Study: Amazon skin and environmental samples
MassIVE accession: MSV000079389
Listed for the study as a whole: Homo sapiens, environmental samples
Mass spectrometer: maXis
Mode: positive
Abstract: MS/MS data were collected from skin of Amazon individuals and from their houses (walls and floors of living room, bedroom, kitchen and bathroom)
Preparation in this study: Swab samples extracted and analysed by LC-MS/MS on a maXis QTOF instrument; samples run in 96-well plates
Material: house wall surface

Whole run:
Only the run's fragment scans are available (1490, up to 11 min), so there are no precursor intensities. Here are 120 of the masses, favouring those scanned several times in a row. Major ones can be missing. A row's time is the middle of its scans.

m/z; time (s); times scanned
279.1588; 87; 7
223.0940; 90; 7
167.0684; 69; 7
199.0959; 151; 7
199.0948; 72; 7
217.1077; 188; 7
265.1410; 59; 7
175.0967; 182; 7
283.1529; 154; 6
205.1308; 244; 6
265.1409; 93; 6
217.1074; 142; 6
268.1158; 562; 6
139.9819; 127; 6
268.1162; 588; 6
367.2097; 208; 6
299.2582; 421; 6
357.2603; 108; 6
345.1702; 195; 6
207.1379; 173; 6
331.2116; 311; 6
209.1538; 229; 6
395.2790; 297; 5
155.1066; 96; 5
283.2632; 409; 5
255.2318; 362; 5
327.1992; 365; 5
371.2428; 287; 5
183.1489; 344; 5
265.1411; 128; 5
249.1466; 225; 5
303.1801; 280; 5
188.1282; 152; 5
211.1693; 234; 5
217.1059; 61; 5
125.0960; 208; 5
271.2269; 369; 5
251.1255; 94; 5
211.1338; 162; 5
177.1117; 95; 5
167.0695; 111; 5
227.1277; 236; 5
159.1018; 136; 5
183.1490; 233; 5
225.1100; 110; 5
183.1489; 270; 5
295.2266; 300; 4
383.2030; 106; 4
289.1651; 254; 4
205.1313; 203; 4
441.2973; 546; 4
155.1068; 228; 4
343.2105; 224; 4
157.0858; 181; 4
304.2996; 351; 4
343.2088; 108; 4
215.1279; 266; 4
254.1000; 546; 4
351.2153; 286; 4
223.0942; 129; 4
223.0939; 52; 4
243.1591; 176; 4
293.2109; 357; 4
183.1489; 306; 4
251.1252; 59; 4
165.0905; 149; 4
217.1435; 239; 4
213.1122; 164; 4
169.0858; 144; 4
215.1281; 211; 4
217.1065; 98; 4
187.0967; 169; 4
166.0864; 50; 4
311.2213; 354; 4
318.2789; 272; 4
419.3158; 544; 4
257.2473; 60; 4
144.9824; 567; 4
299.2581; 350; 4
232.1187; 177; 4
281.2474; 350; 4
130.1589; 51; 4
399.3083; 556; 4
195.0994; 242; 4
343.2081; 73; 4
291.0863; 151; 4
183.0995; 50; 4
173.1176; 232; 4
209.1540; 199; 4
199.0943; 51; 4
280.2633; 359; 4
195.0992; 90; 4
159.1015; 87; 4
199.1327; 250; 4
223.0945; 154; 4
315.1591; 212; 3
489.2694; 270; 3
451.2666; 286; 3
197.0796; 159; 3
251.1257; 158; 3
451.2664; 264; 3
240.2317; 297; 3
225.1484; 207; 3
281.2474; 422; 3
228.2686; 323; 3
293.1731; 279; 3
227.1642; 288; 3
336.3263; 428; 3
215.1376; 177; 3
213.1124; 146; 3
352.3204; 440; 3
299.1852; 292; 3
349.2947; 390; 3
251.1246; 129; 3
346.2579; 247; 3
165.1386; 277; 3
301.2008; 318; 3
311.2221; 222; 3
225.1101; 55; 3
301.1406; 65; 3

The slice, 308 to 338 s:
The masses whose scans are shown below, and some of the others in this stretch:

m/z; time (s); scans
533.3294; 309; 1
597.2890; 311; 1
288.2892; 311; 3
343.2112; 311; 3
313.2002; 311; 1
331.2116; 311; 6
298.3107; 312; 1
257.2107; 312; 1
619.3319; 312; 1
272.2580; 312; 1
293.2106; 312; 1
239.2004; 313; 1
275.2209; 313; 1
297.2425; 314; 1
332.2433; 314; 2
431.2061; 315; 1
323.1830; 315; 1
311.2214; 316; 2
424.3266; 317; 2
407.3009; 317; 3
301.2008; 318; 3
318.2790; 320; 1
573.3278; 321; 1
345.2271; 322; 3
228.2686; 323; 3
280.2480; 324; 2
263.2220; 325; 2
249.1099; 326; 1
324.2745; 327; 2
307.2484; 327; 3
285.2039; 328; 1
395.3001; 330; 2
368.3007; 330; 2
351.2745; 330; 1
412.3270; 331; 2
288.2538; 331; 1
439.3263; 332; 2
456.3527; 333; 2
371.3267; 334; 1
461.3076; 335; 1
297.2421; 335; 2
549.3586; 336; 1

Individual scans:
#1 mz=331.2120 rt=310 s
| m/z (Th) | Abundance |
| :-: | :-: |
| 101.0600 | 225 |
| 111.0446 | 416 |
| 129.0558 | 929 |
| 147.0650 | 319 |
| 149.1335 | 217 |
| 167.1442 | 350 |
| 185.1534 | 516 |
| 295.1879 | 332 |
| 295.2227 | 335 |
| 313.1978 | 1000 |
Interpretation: The ion is C17H31O6+. A better scan would help confirm this.

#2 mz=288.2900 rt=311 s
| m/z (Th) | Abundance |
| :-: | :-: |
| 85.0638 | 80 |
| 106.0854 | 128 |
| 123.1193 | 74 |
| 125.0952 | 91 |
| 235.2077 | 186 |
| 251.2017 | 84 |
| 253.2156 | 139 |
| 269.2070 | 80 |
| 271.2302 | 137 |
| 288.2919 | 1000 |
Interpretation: Tentative composition C17H38NO2+.

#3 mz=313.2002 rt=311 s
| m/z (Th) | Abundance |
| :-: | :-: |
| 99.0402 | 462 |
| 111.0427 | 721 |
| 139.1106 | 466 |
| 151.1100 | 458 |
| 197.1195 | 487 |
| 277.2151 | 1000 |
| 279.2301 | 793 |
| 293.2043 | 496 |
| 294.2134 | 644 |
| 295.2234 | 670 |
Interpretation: Tentative composition C17H29O5+. Another ion of the same compound would help confirm this. Much of the strong signal is not assigned to this ion.

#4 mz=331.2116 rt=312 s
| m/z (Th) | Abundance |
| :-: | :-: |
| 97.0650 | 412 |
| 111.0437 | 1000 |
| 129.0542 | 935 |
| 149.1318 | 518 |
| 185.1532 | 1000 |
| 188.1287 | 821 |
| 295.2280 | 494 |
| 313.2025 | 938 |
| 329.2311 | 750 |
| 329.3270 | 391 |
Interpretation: Likely formula C17H30O6 ([M+H]+, ion C17H31O6+).

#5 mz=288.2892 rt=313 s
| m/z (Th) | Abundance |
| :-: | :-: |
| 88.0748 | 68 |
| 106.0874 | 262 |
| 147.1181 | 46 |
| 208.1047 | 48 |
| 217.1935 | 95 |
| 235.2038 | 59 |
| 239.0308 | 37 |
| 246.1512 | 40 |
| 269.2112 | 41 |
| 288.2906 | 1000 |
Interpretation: Tentative composition C17H38NO2+.

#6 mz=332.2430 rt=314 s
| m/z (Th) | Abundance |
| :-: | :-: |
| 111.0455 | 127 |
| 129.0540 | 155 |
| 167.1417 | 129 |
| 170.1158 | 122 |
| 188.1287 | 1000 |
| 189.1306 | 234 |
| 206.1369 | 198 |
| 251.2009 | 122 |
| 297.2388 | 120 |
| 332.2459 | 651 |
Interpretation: Formula candidates: C17H34NO5+ 0.14.

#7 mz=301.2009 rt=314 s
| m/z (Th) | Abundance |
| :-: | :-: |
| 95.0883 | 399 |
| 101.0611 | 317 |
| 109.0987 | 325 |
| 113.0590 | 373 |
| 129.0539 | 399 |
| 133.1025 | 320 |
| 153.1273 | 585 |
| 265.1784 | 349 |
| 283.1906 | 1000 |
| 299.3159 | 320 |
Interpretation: Tentative composition C16H29O5+.

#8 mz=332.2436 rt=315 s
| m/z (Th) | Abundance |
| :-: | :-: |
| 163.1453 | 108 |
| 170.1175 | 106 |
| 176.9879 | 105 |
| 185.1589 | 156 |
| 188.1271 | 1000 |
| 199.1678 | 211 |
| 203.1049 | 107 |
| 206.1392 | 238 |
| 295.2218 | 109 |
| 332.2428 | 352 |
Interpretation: Tentative composition C17H34NO5+. (p = 0.57).
Annotated peaks:
170.1175 C9H16NO2+
188.1271 C9H18NO3+
206.1392 C9H20NO4+
332.2428 C17H34NO5+ (precursor)

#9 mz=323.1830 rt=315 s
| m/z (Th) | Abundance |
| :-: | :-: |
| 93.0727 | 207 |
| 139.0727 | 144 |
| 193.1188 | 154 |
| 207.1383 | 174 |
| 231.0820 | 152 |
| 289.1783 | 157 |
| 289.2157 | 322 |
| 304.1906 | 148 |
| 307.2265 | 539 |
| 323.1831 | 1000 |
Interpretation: Tentative composition C16H28NaO5+. Another ion of the same compound would help confirm this.

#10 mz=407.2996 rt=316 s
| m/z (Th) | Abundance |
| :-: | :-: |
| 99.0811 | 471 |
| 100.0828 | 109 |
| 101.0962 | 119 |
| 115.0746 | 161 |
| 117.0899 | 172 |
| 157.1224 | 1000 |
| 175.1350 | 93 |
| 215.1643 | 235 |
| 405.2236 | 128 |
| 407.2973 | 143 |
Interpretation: Likely formula C21H42O7 ([M+H]+, ion C21H43O7+). (p = 0.85). Class: Organooxygen compounds. A better scan would help confirm this.
Structure candidates for C21H42O7 [M+H]+, most likely first:
C=CCOCC(C)OCC(C)OCC(C)OCC(C)OCC(C)OCC(C)O 41%
none of these 59%
Annotated peaks:
99.0811 C6H11O+
101.0962 C6H13O+
115.0746 C6H11O2+
157.1224 C9H17O2+
215.1643 C12H23O3+
407.2973 C21H43O7+ (precursor)

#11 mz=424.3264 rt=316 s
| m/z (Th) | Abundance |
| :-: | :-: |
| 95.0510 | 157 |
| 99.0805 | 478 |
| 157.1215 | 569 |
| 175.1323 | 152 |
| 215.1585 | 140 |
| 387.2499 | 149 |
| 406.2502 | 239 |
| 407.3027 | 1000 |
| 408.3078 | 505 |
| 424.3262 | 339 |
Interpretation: Appears at about the same time as scan 10, and the two masses fit one molecule, C21H42O7, as [M+H]+ there and [M+NH4]+ here. That would make the ion C21H46NO7+.
Structure candidates for C21H42O7 [M+NH4]+, most likely first:
C=CCOCC(C)OCC(C)OCC(C)OCC(C)OCC(C)OCC(C)O 44%
1,5,9,13,17,21,25-heptaoxacyclooctacosane, C1COCCCOCCCOCCCOCCCOCCCOCCCOC1 3%
none of these 53%
Annotated peaks:
99.0805 C6H11O+
157.1215 C9H17O2+
175.1323 C9H19O3+
407.3027 C21H43O7+
424.3262 C21H46NO7+ (precursor)

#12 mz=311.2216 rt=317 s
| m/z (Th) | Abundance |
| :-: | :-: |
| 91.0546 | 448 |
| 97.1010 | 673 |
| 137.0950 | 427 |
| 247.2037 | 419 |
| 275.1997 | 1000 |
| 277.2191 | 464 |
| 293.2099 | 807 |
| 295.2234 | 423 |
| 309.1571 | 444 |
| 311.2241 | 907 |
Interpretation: Formula candidates: C18H31O4+ 0.86. Under C18H31O4+: peaks explained: 293.2099 C18H29O3+, 275.1997 C18H27O2+, 97.1010 C7H13+, 91.0546 C7H7+. Precursor loses H2O to 293.2099, 2 H2O to 275.1997, CH2O2 + H2O to 247.2037.

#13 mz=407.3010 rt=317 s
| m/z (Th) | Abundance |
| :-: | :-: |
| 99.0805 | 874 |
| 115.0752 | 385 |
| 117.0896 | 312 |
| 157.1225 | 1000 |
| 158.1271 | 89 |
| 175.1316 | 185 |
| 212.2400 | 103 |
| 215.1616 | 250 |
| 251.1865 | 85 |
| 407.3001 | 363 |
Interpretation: Likely formula C21H42O7 ([M+H]+, ion C21H43O7+). (p = 0.88). Class: Organooxygen compounds.
Structure candidates for C21H42O7 [M+H]+, most likely first:
C=CCOCC(C)OCC(C)OCC(C)OCC(C)OCC(C)OCC(C)O 45%
none of these 55%
Annotated peaks:
99.0805 C6H11O+
115.0752 C6H11O2+
157.1225 C9H17O2+
251.1865 C12H27O5+
407.3001 C21H43O7+ (precursor)

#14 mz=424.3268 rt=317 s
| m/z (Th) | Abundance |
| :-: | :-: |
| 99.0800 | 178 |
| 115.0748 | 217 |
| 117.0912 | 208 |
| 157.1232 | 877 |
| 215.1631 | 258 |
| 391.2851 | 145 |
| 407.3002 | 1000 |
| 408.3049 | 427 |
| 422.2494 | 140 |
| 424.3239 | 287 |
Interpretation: Comes out with scan 10, and the two masses fit one molecule, C21H42O7, as [M+H]+ there and [M+NH4]+ here. That would make the ion C21H46NO7+.
Structure candidates for C21H42O7 [M+NH4]+, most likely first:
C=CCOCC(C)OCC(C)OCC(C)OCC(C)OCC(C)OCC(C)O 48%
1,5,9,13,17,21,25-heptaoxacyclooctacosane, C1COCCCOCCCOCCCOCCCOCCCOCCCOC1 3%
none of these 49%
Annotated peaks:
99.0800 C6H11O+
115.0748 C6H11O2+
117.0912 C6H13O2+
157.1232 C9H17O2+
215.1631 C12H23O3+
407.3002 C21H43O7+
424.3239 C21H46NO7+ (precursor)

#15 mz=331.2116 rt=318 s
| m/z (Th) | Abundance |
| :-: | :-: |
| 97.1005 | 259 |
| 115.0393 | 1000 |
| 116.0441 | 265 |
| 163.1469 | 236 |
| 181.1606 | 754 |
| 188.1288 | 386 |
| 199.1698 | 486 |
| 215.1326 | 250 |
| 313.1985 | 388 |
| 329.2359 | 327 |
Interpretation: Tentative composition C17H31O6+. Much of the strong signal is not assigned to this ion.

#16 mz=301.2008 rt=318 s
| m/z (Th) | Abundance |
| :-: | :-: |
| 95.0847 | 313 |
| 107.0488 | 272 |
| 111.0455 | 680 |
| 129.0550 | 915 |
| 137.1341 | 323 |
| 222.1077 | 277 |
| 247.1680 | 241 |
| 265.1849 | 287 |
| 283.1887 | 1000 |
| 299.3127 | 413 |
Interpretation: Tentative composition C16H29O5+.

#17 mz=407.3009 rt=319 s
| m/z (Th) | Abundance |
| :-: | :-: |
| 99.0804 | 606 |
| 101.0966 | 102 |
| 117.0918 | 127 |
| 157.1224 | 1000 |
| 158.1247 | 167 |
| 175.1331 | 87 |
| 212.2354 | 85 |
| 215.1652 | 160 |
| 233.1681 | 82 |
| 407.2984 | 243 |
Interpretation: Likely formula C21H42O7 ([M+H]+, ion C21H43O7+). (p = 0.87). Class: Organooxygen compounds.
Structure candidates for C21H42O7 [M+H]+, most likely first:
C=CCOCC(C)OCC(C)OCC(C)OCC(C)OCC(C)OCC(C)O 45%
none of these 55%
Annotated peaks:
99.0804 C6H11O+
101.0966 C6H13O+
117.0918 C6H13O2+
157.1224 C9H17O2+
175.1331 C9H19O3+
215.1652 C12H23O3+
407.2984 C21H43O7+ (precursor)

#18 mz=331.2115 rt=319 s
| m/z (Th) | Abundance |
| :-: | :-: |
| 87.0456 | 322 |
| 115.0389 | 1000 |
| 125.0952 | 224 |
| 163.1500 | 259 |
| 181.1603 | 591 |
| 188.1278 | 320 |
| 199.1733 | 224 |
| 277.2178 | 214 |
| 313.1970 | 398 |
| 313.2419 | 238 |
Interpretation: Tentative composition C17H31O6+. Much of the strong signal is not assigned to this ion.

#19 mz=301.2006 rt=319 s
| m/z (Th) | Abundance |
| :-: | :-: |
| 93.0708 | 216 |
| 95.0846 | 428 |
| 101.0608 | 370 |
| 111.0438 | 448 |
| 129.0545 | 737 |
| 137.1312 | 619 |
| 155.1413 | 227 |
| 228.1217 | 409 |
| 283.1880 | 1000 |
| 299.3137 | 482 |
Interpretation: Tentative composition C16H29O5+. A better scan would help confirm this.

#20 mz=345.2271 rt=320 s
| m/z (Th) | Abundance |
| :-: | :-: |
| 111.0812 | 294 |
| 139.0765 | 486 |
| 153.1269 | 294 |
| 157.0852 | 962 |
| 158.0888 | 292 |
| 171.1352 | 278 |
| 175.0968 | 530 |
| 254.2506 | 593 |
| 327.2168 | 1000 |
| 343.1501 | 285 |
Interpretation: Tentative composition C18H33O6+.

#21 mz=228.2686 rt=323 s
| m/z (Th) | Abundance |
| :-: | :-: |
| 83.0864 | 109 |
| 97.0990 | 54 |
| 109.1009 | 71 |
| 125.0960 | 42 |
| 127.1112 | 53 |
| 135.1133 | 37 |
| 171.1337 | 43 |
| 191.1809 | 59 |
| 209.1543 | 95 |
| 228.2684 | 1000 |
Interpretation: Tentative composition C15H34N+.

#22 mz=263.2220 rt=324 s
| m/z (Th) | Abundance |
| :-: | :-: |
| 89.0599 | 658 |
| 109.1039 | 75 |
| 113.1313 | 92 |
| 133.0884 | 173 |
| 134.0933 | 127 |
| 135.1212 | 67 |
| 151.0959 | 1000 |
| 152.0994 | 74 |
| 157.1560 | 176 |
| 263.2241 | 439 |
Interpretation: Likely formula C14H30O4 ([M+H]+, ion C14H31O4+). A better scan would help confirm this. (p = 0.89).
Structure candidates for C14H30O4 [M+H]+, most likely first:
2-[2-(2-octoxyethoxy)ethoxy]ethanol, CCCCCCCCOCCOCCOCCO 31%
2-[2-[2-(2-ethylhexoxy)ethoxy]ethoxy]ethanol, CCCCC(CC)COCCOCCOCCO 3%
none of these 66%
Annotated peaks:
151.0959 C6H15O4+
263.2241 C14H31O4+ (precursor)

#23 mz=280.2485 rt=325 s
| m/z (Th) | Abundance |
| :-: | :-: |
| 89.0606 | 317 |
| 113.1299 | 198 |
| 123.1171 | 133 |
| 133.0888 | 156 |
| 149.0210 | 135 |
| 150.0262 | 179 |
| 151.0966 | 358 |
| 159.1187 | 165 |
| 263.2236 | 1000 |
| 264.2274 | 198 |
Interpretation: Elutes with scan 22, and the two masses fit one molecule, C14H30O4, as [M+H]+ there and [M+NH4]+ here. So this ion is probably C14H34NO4+.

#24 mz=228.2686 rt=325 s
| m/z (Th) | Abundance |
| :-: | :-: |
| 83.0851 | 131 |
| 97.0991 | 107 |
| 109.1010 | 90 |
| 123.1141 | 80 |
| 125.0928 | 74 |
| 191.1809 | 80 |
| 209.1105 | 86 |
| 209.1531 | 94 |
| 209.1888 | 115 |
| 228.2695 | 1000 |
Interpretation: Tentative composition C15H34N+.

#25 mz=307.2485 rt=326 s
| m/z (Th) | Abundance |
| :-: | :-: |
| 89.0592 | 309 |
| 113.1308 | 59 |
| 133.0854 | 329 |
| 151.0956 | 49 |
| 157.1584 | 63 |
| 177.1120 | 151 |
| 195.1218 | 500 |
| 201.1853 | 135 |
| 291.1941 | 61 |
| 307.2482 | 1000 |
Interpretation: [M+H]+ of C16H34O5; best candidate, uncertain: CCCCCCCCOCCOCCOCCOCCO. (p = 0.56). Class: Organooxygen compounds.
Structure candidates for C16H34O5 [M+H]+, most likely first:
CCCCCCCCOCCOCCOCCOCCO 56%
none of these 44%
Annotated peaks:
89.0592 C4H9O2+
133.0854 C6H13O3+
151.0956 C6H15O4+
157.1584 C10H21O+
177.1120 C8H17O4+
195.1218 C8H19O5+
201.1853 C12H25O2+
307.2482 C16H35O5+ (precursor)

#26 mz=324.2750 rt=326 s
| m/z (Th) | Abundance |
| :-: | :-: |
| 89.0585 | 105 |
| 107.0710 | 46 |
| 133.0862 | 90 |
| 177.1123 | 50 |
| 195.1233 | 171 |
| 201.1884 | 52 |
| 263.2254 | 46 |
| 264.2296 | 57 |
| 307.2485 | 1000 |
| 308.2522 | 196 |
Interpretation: Comes out with scan 25, and together they fit one molecule, C16H34O5, as [M+H]+ there and [M+NH4]+ here. That would make the ion C16H38NO5+.
Structure candidates for C16H34O5 [M+NH4]+, most likely first:
CCCCCCCCOCCOCCOCCOCCO 33%
none of these 67%
Annotated peaks:
107.0710 C4H11O3+
133.0862 C6H13O3+
177.1123 C8H17O4+
195.1233 C8H19O5+
307.2485 C16H35O5+

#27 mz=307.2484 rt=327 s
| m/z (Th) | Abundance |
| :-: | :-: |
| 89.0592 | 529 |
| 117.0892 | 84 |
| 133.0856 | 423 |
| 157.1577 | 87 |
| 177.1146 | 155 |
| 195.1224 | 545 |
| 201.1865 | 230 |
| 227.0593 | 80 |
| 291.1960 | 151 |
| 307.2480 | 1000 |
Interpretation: Likely formula C16H34O5 ([M+H]+, ion C16H35O5+). (p = 0.83). Class: Organooxygen compounds. A better scan would help confirm this.
Structure candidates for C16H34O5 [M+H]+, most likely first:
CCCCCCCCOCCOCCOCCOCCO 41%
2-[2-[2-[2-(3-methylheptoxy)ethoxy]ethoxy]ethoxy]ethanol, CCCCC(C)CCOCCOCCOCCOCCO 3%
2-[2-[2-[2-(2-methylheptoxy)ethoxy]ethoxy]ethoxy]ethanol, CCCCCC(C)COCCOCCOCCOCCO 3%
none of these 53%
Annotated peaks:
89.0592 C4H9O2+
133.0856 C6H13O3+
157.1577 C10H21O+
195.1224 C8H19O5+
307.2480 C16H35O5+ (precursor)

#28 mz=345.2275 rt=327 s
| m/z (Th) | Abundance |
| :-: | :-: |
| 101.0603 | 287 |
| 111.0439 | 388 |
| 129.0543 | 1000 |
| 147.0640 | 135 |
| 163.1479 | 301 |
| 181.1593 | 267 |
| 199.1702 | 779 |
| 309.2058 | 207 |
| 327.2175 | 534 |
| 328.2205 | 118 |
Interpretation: Likely formula C18H32O6 ([M+H]+, ion C18H33O6+). (p = 0.95).
Structure candidates for C18H32O6 [M+H]+, most likely first:
O=C(O)CCCCCCCCCCCOC(=O)CCCCC(=O)O (in silico) 12%
none of these 88%
Annotated peaks:
101.0603 C5H9O2+
111.0439 C6H7O2+
129.0543 C6H9O3+
163.1479 C12H19+
181.1593 C12H21O+
199.1702 C12H23O2+
309.2058 C18H29O4+
327.2175 C18H31O5+

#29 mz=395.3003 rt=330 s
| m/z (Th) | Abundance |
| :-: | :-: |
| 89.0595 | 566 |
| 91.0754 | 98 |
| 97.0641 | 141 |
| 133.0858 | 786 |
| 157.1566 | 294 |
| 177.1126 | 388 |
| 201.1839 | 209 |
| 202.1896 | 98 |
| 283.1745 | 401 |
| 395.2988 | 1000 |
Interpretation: Likely formula C20H42O7 ([M+H]+, ion C20H43O7+). (p = 0.94). Class: Organooxygen compounds.
Structure candidates for C20H42O7 [M+H]+, most likely first:
CCCCCCCCOCCOCCOCCOCCOCCOCCO 27%
none of these 73%
Annotated peaks:
89.0595 C4H9O2+
91.0754 C4H11O2+
97.0641 C6H9O+
133.0858 C6H13O3+
177.1126 C8H17O4+
201.1839 C12H25O2+
283.1745 C12H27O7+
395.2988 C20H43O7+ (precursor)

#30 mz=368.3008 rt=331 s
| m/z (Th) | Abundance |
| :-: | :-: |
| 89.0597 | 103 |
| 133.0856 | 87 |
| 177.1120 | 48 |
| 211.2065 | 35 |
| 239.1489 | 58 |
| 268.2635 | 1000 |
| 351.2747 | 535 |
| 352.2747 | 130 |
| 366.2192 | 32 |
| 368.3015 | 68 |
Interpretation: The ion is C18H42NO6+. (p = 0.98). Class: Organooxygen compounds.
Annotated peaks:
89.0597 C4H9O2+
133.0856 C6H13O3+
177.1120 C8H17O4+
239.1489 C10H23O6+
268.2635 C17H34NO+
351.2747 C18H39O6+
368.3015 C18H42NO6+ (precursor)

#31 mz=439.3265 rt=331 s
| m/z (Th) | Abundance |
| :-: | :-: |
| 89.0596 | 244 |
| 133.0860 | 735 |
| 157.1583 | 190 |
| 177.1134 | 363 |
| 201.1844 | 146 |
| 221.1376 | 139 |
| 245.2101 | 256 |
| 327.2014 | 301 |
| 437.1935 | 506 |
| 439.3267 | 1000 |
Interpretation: By mass alone: 89.0596 C4H9O2+.

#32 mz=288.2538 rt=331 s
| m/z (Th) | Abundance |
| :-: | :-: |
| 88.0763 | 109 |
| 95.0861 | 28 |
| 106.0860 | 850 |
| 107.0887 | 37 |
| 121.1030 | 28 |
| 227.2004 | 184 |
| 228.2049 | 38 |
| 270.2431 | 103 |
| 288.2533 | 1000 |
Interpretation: Lauryl diethanolamide, CCCCCCCCCCCC(=O)N(CCO)CCO or a close isomer (C16H33NO3, [M+H]+). (p = 0.94). Class: Fatty Acyls.
Structure candidates for C16H33NO3 [M+H]+, most likely first:
Lauryl diethanolamide, CCCCCCCCCCCC(=O)N(CCO)CCO 15%
none of these 85%
Annotated peaks:
88.0763 C4H10NO+
106.0860 C4H12NO2+
227.2004 C14H27O2+
270.2431 C16H32NO2+
288.2533 C16H34NO3+ (precursor)

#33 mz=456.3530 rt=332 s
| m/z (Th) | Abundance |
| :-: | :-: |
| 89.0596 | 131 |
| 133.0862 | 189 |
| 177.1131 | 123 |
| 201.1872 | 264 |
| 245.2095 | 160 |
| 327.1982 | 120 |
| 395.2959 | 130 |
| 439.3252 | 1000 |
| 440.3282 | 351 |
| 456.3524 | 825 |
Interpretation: Tentative composition C22H50NO8+. Another ion of the same compound would help confirm this. (p = 0.83).
Annotated peaks:
89.0596 C4H9O2+
133.0862 C6H13O3+
177.1131 C8H17O4+
245.2095 C14H29O3+
439.3252 C22H47O8+
456.3524 C22H50NO8+ (precursor)

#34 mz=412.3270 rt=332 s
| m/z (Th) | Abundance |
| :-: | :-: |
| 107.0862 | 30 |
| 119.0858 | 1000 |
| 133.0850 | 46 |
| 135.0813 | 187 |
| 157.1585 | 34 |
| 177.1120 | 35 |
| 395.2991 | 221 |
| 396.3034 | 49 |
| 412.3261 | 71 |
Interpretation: Comes out with scan 29, and together they fit one molecule, C20H42O7, as [M+H]+ there and [M+NH4]+ here. That would make the ion C20H46NO7+.
Structure candidates for C20H42O7 [M+NH4]+, most likely first:
CCCCCCCCOCCOCCOCCOCCOCCOCCO 47%
none of these 53%
Annotated peaks:
119.0858 C9H11+
133.0850 C6H13O3+
135.0813 C9H11O+
395.2991 C20H43O7+
412.3261 C20H46NO7+ (precursor)

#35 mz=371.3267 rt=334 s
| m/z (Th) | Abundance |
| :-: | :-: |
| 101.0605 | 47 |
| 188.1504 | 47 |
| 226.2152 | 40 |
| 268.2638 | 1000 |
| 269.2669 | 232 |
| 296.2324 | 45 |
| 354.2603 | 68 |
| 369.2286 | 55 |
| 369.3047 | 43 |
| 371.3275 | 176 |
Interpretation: The ion is C21H43N2O3+. (p = 0.92).
Annotated peaks:
101.0605 C5H9O2+
226.2152 C14H28NO+
268.2638 C17H34NO+
371.3275 C21H43N2O3+ (precursor)

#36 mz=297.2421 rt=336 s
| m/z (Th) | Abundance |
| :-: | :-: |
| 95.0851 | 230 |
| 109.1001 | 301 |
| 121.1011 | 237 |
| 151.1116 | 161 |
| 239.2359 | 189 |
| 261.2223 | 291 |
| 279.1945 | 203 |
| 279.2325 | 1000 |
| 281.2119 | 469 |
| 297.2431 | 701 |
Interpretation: The ion is C18H33O3+. (p = 0.99).
Annotated peaks:
95.0851 C7H11+
121.1011 C9H13+
151.1116 C10H15O+
239.2359 C16H31O+
261.2223 C18H29O+
279.2325 C18H31O2+
281.2119 C17H29O3+
297.2431 C18H33O3+ (precursor)

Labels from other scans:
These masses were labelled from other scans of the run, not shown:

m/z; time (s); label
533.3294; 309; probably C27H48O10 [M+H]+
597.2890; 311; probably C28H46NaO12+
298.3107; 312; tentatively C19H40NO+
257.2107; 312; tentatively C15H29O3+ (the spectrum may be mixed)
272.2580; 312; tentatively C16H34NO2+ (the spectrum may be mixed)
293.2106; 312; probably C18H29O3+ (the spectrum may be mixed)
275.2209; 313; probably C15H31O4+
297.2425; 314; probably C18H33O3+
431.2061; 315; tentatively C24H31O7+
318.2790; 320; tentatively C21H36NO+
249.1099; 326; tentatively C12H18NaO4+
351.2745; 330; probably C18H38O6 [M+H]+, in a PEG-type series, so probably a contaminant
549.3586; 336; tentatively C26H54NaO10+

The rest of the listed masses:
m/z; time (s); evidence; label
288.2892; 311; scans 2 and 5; tentatively C17H38NO2+
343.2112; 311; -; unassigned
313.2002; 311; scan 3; tentatively C17H29O5+ (the spectrum may be mixed)
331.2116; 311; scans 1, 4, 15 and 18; probably C17H30O6 [M+H]+
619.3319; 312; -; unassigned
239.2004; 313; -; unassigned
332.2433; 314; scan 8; tentatively C17H34NO5+
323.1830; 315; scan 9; tentatively C16H28NaO5+
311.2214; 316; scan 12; unassigned
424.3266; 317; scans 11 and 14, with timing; probably [M+NH4]+ of the molecule that gives 407.3009 (C21H42O7)
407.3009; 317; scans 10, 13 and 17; probably C21H42O7 [M+H]+
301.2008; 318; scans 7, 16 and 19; tentatively C16H29O5+
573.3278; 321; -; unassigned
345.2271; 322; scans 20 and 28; probably C18H32O6 [M+H]+
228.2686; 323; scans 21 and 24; tentatively C15H34N+
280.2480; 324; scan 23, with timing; probably [M+NH4]+ of the molecule that gives 263.2220 (C14H30O4), in a PEG-type series, so probably a contaminant
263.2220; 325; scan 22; probably C14H30O4 [M+H]+, in a PEG-type series, so probably a contaminant
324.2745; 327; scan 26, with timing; probably [M+NH4]+ of the molecule that gives 307.2484 (tentatively CCCCCCCCOCCOCCOCCOCCO), usually a lab contaminant
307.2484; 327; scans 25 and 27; tentatively CCCCCCCCOCCOCCOCCOCCO, C16H34O5 [M+H]+, usually a lab contaminant
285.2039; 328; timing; probably [M+Na]+ of the molecule that gives 263.2220 (C14H30O4), in a PEG-type series, so probably a contaminant
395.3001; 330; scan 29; probably C20H42O7 [M+H]+, in a PEG-type series, so probably a contaminant
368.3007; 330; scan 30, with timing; probably [M+NH4]+ of the molecule that gives 351.2745 (C18H38O6), in a PEG-type series, so probably a contaminant
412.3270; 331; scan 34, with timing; probably [M+NH4]+ of the molecule that gives 395.3001 (C20H42O7), in a PEG-type series, so probably a contaminant
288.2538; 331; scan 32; Lauryl diethanolamide or an isomer, C16H33NO3 [M+H]+, usually a lab contaminant
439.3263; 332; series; probably an ethoxylated polymer, in a series with steps of C2H4O
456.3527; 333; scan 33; tentatively C22H50NO8+, in a PEG-type series, so probably a contaminant
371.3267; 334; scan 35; C21H43N2O3+
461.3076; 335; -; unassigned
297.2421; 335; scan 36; C18H33O3+

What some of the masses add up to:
- At 317 s, 2 masses probably come from one molecule, C21H42O7: 407.3009 [M+H]+ and 424.3266 [M+NH4]+.
- At 325 s, 3 masses probably come from one molecule, C14H30O4, in a PEG-type series, so probably a contaminant: 263.2220 [M+H]+, 285.2039 [M+Na]+ and 280.2480 [M+NH4]+.
- At 327 s, 2 masses probably come from one molecule, tentatively CCCCCCCCOCCOCCOCCOCCO (C16H34O5), usually a lab contaminant: 307.2484 [M+H]+ and 324.2745 [M+NH4]+.
- At 330 s, 2 masses probably come from one molecule, C20H42O7, in a PEG-type series, so probably a contaminant: 395.3001 [M+H]+ and 412.3270 [M+NH4]+.
- At 330 s, 2 masses probably come from one molecule, C18H38O6, in a PEG-type series, so probably a contaminant: 351.2745 [M+H]+ and 368.3007 [M+NH4]+.